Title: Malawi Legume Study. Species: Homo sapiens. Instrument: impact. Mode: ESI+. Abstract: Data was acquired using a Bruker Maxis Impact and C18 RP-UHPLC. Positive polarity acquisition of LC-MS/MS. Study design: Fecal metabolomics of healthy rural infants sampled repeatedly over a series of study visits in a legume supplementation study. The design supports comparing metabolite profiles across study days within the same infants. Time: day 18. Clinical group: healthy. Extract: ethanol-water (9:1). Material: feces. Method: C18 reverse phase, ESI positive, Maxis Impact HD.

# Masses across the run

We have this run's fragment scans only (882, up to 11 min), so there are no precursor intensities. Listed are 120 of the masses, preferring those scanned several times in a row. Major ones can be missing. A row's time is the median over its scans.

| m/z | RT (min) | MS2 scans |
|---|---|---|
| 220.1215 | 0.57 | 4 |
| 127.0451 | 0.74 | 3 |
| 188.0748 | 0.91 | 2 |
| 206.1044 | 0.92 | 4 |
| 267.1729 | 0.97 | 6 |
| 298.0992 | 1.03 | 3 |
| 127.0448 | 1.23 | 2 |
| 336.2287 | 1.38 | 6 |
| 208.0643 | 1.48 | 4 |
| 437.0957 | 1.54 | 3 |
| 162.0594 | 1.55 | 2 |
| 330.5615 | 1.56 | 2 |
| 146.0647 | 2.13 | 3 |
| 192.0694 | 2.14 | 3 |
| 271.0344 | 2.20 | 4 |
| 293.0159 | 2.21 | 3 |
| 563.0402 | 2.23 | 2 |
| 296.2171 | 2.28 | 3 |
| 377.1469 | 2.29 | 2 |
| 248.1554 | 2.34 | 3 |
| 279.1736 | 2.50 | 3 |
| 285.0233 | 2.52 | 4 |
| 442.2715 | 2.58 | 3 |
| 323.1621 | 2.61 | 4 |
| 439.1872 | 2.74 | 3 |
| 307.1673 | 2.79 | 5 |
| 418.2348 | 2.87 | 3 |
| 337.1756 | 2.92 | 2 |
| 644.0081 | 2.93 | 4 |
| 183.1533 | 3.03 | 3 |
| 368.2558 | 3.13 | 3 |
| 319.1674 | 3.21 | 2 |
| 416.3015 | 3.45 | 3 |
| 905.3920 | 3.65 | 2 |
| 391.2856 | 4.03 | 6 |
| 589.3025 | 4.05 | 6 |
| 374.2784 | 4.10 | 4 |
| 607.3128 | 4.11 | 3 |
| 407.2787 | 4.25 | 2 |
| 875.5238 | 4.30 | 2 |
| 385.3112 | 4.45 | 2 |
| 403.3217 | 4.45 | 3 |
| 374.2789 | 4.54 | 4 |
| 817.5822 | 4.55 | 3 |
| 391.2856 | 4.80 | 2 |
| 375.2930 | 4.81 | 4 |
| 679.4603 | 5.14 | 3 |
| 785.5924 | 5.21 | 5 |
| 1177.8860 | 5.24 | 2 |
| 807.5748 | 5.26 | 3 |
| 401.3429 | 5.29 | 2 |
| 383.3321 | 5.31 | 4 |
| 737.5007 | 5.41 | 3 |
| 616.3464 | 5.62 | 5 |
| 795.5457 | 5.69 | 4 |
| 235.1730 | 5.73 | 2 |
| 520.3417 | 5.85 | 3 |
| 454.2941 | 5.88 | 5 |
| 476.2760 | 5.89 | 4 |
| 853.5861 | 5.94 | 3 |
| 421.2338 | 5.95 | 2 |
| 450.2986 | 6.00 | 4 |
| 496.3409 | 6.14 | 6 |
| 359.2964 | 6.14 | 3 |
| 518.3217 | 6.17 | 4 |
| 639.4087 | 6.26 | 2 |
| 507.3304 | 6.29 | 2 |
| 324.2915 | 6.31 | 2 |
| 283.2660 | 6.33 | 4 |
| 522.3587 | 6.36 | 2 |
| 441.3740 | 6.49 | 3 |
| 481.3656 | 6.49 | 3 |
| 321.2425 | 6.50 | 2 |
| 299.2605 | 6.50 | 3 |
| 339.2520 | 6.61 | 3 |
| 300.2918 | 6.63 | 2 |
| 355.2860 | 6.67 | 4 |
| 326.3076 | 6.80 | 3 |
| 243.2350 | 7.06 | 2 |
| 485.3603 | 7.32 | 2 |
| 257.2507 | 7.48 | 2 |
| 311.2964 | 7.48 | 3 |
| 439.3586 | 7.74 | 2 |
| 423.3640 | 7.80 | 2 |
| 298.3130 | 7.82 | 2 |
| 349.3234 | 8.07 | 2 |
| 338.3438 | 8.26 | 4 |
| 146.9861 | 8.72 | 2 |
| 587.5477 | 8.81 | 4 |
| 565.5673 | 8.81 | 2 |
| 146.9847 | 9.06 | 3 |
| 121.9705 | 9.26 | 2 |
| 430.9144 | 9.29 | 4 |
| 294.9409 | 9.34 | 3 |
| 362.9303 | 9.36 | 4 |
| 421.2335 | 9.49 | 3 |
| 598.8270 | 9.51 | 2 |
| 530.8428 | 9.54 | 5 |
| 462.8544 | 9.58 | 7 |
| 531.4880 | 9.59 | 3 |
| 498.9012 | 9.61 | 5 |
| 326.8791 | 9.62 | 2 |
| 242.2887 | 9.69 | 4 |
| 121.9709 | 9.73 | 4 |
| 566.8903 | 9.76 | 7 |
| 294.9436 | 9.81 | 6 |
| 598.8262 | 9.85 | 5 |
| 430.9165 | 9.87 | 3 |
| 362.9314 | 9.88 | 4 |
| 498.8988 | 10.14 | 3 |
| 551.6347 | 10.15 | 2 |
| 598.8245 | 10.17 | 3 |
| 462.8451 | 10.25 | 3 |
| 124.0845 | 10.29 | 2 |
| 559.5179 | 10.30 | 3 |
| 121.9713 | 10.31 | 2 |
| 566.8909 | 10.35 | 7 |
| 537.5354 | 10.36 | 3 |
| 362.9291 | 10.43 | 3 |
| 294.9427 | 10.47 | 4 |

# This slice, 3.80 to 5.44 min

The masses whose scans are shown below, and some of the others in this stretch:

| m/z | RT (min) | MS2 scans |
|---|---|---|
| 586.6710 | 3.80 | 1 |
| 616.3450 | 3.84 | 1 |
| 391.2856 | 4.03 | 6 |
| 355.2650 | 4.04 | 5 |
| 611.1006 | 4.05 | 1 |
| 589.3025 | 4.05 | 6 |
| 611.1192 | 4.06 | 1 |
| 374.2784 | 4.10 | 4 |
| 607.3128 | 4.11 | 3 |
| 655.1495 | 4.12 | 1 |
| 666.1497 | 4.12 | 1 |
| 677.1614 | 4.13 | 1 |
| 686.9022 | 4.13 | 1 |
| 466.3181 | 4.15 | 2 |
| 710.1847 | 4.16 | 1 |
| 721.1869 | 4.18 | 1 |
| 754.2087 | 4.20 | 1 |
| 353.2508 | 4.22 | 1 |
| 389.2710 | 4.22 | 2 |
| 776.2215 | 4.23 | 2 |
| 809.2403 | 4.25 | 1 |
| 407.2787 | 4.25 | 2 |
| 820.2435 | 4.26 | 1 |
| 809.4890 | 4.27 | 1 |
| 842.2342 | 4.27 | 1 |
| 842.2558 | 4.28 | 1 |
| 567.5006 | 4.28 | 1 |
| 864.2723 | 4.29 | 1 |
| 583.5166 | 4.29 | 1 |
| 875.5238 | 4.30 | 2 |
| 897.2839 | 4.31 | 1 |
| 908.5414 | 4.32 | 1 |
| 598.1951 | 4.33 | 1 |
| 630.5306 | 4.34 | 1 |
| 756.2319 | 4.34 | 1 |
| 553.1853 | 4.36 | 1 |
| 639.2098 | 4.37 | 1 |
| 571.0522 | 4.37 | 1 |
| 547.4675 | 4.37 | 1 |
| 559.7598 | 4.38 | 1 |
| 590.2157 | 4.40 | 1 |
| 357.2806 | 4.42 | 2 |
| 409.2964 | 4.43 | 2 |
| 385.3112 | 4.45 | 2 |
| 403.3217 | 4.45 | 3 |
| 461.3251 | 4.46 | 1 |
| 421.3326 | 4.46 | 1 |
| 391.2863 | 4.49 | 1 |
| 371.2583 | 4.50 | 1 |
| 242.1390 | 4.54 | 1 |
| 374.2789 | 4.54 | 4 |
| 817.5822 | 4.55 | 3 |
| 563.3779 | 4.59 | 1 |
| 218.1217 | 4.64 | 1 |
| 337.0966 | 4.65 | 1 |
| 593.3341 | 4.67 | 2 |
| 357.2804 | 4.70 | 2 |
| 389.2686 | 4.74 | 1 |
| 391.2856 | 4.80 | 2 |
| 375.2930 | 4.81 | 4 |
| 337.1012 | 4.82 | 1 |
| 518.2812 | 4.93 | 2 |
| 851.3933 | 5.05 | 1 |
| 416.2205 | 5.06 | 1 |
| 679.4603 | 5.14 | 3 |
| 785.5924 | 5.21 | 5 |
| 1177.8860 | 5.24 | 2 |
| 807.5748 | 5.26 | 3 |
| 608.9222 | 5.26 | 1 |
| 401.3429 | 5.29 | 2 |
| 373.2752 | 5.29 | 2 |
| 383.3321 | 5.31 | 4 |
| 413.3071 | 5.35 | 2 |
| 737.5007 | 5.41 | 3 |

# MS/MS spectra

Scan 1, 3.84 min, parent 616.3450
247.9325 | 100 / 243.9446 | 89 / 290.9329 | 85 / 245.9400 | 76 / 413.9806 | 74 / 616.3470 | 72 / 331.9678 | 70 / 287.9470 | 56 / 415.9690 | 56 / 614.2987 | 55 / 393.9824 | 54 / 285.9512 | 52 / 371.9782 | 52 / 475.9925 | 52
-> Tentative composition C35H46N5O5+. A better scan would help confirm this. Much of the strong signal is not assigned to this ion.

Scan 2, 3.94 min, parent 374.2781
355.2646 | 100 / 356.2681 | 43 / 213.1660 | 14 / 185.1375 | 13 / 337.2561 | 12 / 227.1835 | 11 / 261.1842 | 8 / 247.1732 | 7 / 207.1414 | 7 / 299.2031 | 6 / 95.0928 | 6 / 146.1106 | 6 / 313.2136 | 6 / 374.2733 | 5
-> Candidate ion formulas, none certain: C22H36N3O2+ 0.61. The first would be C22H35N3O2 as [M+H]+. If C22H36N3O2+: assigned product ions: 299.2031 C20H27O2+, 261.1842 C17H25O2+.

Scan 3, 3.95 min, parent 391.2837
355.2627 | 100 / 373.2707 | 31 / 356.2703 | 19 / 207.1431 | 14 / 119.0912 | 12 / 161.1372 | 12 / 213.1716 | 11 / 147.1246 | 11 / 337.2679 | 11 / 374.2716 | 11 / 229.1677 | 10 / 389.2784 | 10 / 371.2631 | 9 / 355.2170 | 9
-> Ion C24H39O4+, likely [M+H]+ of C24H38O4; structure open.

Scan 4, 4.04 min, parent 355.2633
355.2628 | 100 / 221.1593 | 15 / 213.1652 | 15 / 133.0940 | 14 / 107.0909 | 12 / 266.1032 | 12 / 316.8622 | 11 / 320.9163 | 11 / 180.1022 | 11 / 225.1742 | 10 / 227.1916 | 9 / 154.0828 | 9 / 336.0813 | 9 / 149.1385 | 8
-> Tentative composition C24H35O2+. A better scan would help confirm this.

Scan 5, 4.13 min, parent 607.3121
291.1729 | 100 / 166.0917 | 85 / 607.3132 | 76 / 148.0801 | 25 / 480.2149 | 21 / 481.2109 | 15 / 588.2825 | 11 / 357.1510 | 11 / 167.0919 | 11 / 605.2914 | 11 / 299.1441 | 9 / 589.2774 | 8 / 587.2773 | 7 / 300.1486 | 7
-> Tentative composition C33H43N4O7+.
Peak assignments: m/z 299.1441 C22H19O+ | m/z 300.1486 C20H18N3+ | m/z 357.1510 C24H21O3+ | m/z 607.3132 C33H43N4O7+ precursor

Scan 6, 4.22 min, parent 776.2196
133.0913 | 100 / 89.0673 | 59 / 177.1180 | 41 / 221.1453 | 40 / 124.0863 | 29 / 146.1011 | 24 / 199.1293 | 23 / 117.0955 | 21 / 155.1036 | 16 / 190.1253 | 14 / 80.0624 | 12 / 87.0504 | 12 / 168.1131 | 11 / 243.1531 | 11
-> Tentative composition C32H42NO21+. A better scan would help confirm this. Much of the strong signal is not assigned to this ion.

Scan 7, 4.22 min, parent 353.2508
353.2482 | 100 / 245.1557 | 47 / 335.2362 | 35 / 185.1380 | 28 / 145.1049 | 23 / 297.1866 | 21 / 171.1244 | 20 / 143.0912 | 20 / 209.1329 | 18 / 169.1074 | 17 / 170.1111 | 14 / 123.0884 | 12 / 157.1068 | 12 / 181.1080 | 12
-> Tentative composition C24H33O2+. A better scan would help confirm this.

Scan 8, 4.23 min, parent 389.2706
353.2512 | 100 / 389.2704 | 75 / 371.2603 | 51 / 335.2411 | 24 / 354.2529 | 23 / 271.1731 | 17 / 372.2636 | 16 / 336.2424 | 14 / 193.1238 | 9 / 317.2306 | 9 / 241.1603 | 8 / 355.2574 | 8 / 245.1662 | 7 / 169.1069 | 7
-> Composition C24H37O4+; not identified further. A better scan would help confirm this.

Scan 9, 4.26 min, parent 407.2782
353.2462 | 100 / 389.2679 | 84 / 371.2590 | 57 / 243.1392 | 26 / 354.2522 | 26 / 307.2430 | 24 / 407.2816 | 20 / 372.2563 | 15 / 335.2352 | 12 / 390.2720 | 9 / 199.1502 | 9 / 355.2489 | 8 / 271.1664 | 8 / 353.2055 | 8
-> [M+H]+ of C24H38O5; best candidate, uncertain: 3-alpha-7-beta-12-keto, CC(CCC(=O)O)C1CCC2C3C(O)CC4CC(O)CCC4(C)C3CC(=O)C12C. Class: Steroids and steroid derivatives.
Peak assignments: m/z 307.2430 C23H31+ | m/z 335.2352 C24H31O+ | m/z 353.2462 C24H33O2+ | m/z 371.2590 C24H35O3+ | m/z 389.2679 C24H37O4+ | m/z 407.2816 C24H39O5+ precursor
Possible structures for C24H38O5 [M+H]+ (probability): 3-alpha-7-beta-12-keto, CC(CCC(=O)O)C1CCC2C3C(O)CC4CC(O)CCC4(C)C3CC(=O)C12C (0.55) | 3alpha,12beta-Dihydroxy-11-oxo-5beta-cholan-24-oic Acid, CC(CCC(=O)O)C1CCC2C3CCC4CC(O)CCC4(C)C3C(=O)C(O)C12C (0.05) | CC(CCC(=O)O)C1CC(=O)C2C3CCC4CC(O)CCC4(C)C3CC(O)C12C (0.04) | not listed (0.36)

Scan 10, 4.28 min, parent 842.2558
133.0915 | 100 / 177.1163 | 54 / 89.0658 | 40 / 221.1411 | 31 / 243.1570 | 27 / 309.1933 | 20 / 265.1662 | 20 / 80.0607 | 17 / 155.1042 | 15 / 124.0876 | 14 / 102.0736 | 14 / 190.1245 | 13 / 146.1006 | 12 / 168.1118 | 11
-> Unassigned.

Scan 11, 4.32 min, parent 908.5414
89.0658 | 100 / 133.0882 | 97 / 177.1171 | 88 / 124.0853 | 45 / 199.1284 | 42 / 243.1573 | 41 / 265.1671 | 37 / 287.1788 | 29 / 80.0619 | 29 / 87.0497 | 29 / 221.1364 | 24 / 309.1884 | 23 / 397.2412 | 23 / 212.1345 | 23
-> Tentative composition C48H78NO15+. A better scan would help confirm this.

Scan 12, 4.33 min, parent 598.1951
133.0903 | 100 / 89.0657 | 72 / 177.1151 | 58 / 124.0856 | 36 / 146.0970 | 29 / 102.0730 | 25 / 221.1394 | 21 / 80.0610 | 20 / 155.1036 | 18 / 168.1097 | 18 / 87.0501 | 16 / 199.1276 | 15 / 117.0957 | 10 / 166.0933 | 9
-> By mass alone: 146.0970 C10H12N+.

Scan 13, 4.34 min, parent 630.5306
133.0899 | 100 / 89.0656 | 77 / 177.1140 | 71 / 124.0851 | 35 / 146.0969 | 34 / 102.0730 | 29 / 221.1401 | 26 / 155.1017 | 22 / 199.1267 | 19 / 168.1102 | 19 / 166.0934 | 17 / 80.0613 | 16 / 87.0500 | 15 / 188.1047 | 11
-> By mass alone: 146.0969 C10H12N+.

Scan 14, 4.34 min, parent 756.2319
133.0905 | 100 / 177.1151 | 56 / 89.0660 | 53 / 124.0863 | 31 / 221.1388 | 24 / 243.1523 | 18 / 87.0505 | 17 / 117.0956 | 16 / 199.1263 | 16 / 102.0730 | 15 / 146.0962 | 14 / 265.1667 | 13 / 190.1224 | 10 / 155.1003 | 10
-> By mass alone: 146.0962 C10H12N+.

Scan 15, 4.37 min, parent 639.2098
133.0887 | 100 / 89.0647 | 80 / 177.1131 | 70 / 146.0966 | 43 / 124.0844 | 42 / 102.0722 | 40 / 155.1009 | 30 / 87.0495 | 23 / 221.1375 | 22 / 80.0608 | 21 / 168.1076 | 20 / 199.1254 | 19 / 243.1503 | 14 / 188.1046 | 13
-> By mass alone: 146.0966 C10H12N+.

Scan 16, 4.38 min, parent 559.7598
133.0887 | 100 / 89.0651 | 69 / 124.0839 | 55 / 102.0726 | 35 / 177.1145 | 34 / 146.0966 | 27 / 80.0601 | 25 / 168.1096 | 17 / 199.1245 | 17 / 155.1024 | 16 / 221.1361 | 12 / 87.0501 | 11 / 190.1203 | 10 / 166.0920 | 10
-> By mass alone: 146.0966 C10H12N+.

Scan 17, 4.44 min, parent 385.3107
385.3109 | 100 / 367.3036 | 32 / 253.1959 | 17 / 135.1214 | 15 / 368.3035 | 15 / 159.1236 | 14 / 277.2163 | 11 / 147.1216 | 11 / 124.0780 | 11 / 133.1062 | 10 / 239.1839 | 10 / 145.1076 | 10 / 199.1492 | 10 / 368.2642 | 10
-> Tentative composition C26H41O2+.

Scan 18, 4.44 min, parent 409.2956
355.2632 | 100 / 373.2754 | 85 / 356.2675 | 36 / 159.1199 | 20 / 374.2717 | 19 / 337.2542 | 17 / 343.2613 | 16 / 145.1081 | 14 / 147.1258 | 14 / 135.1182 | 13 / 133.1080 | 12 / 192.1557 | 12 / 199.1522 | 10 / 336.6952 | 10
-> Tentatively Muricholic acid, CC(CCC(=O)O)C1CCC2C3C(O)C(O)C4CC(O)CCC4(C)C3CCC12C or a related isomer (C24H40O5, [M+H]+). Class: Steroids and steroid derivatives.
Peak assignments: m/z 337.2542 C24H33O+ | m/z 343.2613 C23H35O2+ | m/z 355.2632 C24H35O2+ | m/z 373.2754 C24H37O3+
Possible structures for C24H40O5 [M+H]+ (probability): Muricholic acid, CC(CCC(=O)O)C1CCC2C3C(O)C(O)C4CC(O)CCC4(C)C3CCC12C (0.10) | not listed (0.90)

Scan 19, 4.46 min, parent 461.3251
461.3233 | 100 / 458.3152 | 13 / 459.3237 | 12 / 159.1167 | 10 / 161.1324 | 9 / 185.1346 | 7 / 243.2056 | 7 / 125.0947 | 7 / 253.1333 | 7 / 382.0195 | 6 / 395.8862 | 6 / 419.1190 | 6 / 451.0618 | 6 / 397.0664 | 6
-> Tentative composition C28H45O5+. A better scan would help confirm this.

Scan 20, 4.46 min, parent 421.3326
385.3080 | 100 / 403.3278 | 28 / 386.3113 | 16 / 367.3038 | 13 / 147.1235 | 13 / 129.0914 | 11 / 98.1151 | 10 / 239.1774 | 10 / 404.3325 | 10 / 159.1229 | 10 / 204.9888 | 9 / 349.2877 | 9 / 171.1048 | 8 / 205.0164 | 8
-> Tentatively Obeticholic acid, CCC1C(O)C2C3CCC(C(C)CCC(=O)O)C3(C)CCC2C2(C)CCC(O)CC12 or a related isomer (C26H44O4, [M+H]+).
Peak assignments: m/z 129.0914 C7H13O2+ | m/z 349.2877 C26H37+ | m/z 385.3080 C26H41O2+
Possible structures for C26H44O4 [M+H]+ (probability): COC(=O)CCC(C)C1CCC2C3C(CCC12C)C1(C)CCC(O)CC1CC3(C)O (0.14) | Obeticholic acid, CCC1C(O)C2C3CCC(C(C)CCC(=O)O)C3(C)CCC2C2(C)CCC(O)CC12 (0.14) | CCOC(=O)CCC(C)C1CCC2C3C(O)CC4CC(O)CCC4(C)C3CCC12C (0.09) | CCC1(O)CC2CC(O)CCC2(C)C2CCC3(C)C(C(C)CCC(=O)O)CCC3C21 (0.09) | not listed (0.54)

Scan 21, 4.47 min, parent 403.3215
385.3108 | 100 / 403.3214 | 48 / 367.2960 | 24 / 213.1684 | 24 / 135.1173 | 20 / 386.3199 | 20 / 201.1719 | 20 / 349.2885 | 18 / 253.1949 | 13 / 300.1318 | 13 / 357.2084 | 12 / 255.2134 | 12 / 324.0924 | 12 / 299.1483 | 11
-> Elutes with scan 20, and together they fit one molecule, C26H44O4, as [M+H]+ there and [M+H-H2O]+ here. So this ion is probably C26H43O3+.

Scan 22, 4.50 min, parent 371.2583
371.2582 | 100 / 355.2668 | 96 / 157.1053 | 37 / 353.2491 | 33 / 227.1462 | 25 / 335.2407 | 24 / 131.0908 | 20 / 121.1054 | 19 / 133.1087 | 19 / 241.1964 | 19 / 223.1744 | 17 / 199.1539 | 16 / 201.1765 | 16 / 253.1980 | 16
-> Composition C24H35O3+; not identified further. Much of the strong signal is not assigned to this ion.

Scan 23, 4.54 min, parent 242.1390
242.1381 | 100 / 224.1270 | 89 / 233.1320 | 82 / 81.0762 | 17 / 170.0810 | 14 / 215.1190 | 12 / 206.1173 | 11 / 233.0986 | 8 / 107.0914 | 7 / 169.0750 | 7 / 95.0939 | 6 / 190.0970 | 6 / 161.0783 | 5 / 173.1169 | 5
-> Ion C12H20NO4+, likely [M+H]+ of C12H19NO4; structure open.
Peak assignments: m/z 170.0810 C8H12NO3+ | m/z 173.1169 C9H17O3+ | m/z 206.1173 C12H16NO2+ | m/z 224.1270 C12H18NO3+ | m/z 242.1381 C12H20NO4+ precursor

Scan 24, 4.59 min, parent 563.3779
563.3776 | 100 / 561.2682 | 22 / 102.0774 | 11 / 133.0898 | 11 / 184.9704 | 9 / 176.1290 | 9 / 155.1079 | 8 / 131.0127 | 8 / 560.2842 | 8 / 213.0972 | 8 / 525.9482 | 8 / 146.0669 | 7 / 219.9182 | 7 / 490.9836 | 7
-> Composition C27H56NaO10+; not identified further. This ion alone may not settle the call.

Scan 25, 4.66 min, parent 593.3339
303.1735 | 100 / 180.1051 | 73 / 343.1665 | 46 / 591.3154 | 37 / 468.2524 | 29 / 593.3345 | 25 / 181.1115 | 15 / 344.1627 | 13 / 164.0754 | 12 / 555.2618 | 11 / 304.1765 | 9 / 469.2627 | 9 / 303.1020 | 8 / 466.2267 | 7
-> Ion C33H45N4O6+, likely [M+H]+ of C33H44N4O6; structure open. Class: Tetrapyrroles and derivatives.
Peak assignments: m/z 303.1020 C20H15O3+ | m/z 303.1735 C22H23O+ | m/z 343.1665 C19H23N2O4+ | m/z 593.3345 C33H45N4O6+ precursor
Possible structures for C33H44N4O6 [M+H]+ (probability): Urobilinogen, CCC1=C(C)C(Cc2[nH]c(Cc3[nH]c(CC4NC(=O)C(C)=C4CC)c(C)c3CCC(=O)O)c(CCC(=O)O)c2C)NC1=O (0.47) | CCC1=C(C)C(Cc2[nH]c(Cc3[nH]c(CC4NC(=O)C(CC)=C4C)c(C)c3CCC(=O)O)c(CCC(=O)O)c2C)NC1=O (0.05) | not listed (0.48)

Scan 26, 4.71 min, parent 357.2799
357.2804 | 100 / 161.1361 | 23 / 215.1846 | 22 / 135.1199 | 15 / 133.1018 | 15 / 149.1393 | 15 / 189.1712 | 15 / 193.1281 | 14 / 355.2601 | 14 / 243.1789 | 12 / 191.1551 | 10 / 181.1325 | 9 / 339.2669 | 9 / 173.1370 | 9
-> Tentative composition C24H37O2+.

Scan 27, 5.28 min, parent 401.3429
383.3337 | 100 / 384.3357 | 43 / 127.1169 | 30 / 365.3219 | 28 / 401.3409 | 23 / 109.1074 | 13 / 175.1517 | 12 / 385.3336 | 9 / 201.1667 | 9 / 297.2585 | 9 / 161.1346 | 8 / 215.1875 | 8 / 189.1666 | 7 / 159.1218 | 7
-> Composition C27H45O2+; not identified further. A better scan would help confirm this.
Peak assignments: m/z 297.2585 C22H33+ | m/z 365.3219 C27H41+ | m/z 383.3337 C27H43O+ | m/z 401.3409 C27H45O2+ precursor
Possible structures (probability): alfacalcidol, C=C1C(=CC=C2CCCC3(C)C2CCC3C(C)CCCC(C)C)CC(O)CC1O as [M+H]+ (0.16) | 20,22-dihydroxycholesterol, CC(C)CCC(O)C(C)(O)C1CCC2C3CC=C4CC(O)CCC4(C)C3CCC21C as [M+H-H2O]+ (0.12) | 3beta-hydroxy-5-cholesten-26-al, CC(C=O)CCCC(C)C1CCC2C3CC=C4CC(O)CCC4(C)C3CCC12C as [M+H]+ (0.08) | not listed (0.64)

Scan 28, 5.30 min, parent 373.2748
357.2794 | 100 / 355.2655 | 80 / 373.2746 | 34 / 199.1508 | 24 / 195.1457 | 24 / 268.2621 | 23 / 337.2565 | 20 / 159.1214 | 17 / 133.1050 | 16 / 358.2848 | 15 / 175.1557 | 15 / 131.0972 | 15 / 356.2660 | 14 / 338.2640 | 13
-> Composition C24H37O3+; not identified further. Much of the strong signal is not assigned to this ion.

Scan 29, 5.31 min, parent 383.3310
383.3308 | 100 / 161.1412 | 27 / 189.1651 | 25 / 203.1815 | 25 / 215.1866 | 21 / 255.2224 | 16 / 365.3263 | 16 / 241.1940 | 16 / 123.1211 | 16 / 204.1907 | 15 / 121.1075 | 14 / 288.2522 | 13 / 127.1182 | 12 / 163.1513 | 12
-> Composition C27H43O+; not identified further. A better scan would help confirm this. Much of the strong signal is not assigned to this ion.

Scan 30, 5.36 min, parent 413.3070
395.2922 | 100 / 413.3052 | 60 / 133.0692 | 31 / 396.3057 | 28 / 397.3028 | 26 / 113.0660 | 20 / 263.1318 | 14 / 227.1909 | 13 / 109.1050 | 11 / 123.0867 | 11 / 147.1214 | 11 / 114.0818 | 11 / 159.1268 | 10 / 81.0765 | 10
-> Tentative composition C27H41O3+.

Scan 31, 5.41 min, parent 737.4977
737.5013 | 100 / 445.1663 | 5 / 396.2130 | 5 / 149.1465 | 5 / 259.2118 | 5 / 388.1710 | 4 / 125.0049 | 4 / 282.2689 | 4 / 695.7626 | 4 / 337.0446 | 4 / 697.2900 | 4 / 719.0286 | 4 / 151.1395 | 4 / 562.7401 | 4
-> Tentative composition C36H74NaO13+. This ion alone may not settle the call.

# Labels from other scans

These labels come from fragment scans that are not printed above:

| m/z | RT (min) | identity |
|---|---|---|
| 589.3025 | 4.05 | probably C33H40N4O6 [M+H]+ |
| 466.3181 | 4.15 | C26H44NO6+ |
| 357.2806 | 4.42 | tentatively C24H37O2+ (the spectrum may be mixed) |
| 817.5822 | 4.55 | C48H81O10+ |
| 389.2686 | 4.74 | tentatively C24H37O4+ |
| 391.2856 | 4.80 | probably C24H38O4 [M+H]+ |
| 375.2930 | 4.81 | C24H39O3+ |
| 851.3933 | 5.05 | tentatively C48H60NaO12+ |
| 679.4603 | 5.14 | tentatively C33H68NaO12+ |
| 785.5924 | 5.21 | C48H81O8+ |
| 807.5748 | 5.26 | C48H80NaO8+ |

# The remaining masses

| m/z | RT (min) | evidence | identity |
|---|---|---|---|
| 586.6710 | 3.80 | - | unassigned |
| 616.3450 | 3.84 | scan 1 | tentatively C35H46N5O5+ (the spectrum may be mixed) |
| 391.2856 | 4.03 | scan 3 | probably C24H38O4 [M+H]+ |
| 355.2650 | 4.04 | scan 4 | tentatively C24H35O2+ |
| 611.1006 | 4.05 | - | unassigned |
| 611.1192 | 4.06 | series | probably a PEG-type polymer or detergent, in a series with steps of C2H4O |
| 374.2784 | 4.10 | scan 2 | unassigned |
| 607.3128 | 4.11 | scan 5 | tentatively C33H43N4O7+ |
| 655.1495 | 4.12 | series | probably a PEG-type polymer or detergent, in a series with steps of C2H4O |
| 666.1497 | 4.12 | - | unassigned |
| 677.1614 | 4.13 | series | probably a PEG-type polymer or detergent, in a series with steps of C2H4O |
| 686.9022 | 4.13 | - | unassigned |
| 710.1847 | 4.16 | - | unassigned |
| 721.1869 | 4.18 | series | probably a PEG-type polymer or detergent, in a series with steps of C2H4O |
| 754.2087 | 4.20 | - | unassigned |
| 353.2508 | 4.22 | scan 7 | tentatively C24H33O2+ |
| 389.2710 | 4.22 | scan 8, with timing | probably [M+H-H2O]+ of the molecule that gives 407.2787 (tentatively 3-alpha-7-beta-12-keto) |
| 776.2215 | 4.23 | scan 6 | tentatively C32H42NO21+ (the spectrum may be mixed) |
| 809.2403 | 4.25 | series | probably a PEG-type polymer or detergent, in a series with steps of C2H4O |
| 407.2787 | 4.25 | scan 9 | tentatively 3-alpha-7-beta-12-keto, C24H38O5 [M+H]+ |
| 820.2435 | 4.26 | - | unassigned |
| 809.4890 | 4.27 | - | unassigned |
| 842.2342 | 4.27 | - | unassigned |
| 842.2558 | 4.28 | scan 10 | unassigned |
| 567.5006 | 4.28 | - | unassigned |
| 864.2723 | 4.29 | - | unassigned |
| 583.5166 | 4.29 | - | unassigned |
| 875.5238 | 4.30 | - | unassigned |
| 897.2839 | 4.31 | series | probably a PEG-type polymer or detergent, in a series with steps of C2H4O |
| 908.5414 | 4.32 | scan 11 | tentatively C48H78NO15+ |
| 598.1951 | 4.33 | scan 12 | unassigned |
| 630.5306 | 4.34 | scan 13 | unassigned |
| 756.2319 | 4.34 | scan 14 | unassigned |
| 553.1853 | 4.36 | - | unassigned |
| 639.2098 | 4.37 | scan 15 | unassigned |
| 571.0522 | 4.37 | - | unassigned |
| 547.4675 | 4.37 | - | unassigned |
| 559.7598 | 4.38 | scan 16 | unassigned |
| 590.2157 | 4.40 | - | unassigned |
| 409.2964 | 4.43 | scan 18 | tentatively Muricholic acid or an isomer, C24H40O5 [M+H]+ |
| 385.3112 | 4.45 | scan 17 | tentatively C26H41O2+ |
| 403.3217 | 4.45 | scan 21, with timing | probably [M+H-H2O]+ of the molecule that gives 421.3326 (tentatively Obeticholic acid or an isomer) |
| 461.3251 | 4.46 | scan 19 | tentatively C28H45O5+ |
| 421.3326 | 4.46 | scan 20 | tentatively Obeticholic acid or an isomer, C26H44O4 [M+H]+ |
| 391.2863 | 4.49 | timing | probably [M+H-H2O]+ of the molecule that gives 409.2964 (tentatively Muricholic acid or an isomer) |
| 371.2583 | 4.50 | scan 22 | probably C24H35O3+ (the spectrum may be mixed) |
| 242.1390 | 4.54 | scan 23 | probably C12H19NO4 [M+H]+ |
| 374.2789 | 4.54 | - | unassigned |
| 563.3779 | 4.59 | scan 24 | probably C27H56NaO10+ |
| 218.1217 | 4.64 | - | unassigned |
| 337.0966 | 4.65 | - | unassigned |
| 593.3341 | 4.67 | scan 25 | probably C33H44N4O6 [M+H]+ |
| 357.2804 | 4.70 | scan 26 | tentatively C24H37O2+ |
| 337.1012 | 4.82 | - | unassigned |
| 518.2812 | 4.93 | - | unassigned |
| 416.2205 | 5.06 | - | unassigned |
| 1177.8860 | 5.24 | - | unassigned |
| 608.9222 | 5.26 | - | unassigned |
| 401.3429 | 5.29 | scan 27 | probably C27H45O2+ |
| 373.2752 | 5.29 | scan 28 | probably C24H37O3+ (the spectrum may be mixed) |
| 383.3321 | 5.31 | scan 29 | probably C27H43O+ (the spectrum may be mixed) |
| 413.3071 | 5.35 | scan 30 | tentatively C27H41O3+ |
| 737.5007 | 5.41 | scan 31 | tentatively C36H74NaO13+ |

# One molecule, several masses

- At 4.25 min, 2 masses probably come from one molecule, tentatively 3-alpha-7-beta-12-keto (C24H38O5): 407.2787 [M+H]+ and 389.2710 [M+H-H2O]+.
- At 4.43 min, 2 masses probably come from one molecule, tentatively Muricholic acid or an isomer (C24H40O5): 409.2964 [M+H]+ and 391.2863 [M+H-H2O]+.
- At 4.46 min, 2 masses probably come from one molecule, tentatively Obeticholic acid or an isomer (C26H44O4): 421.3326 [M+H]+ and 403.3217 [M+H-H2O]+.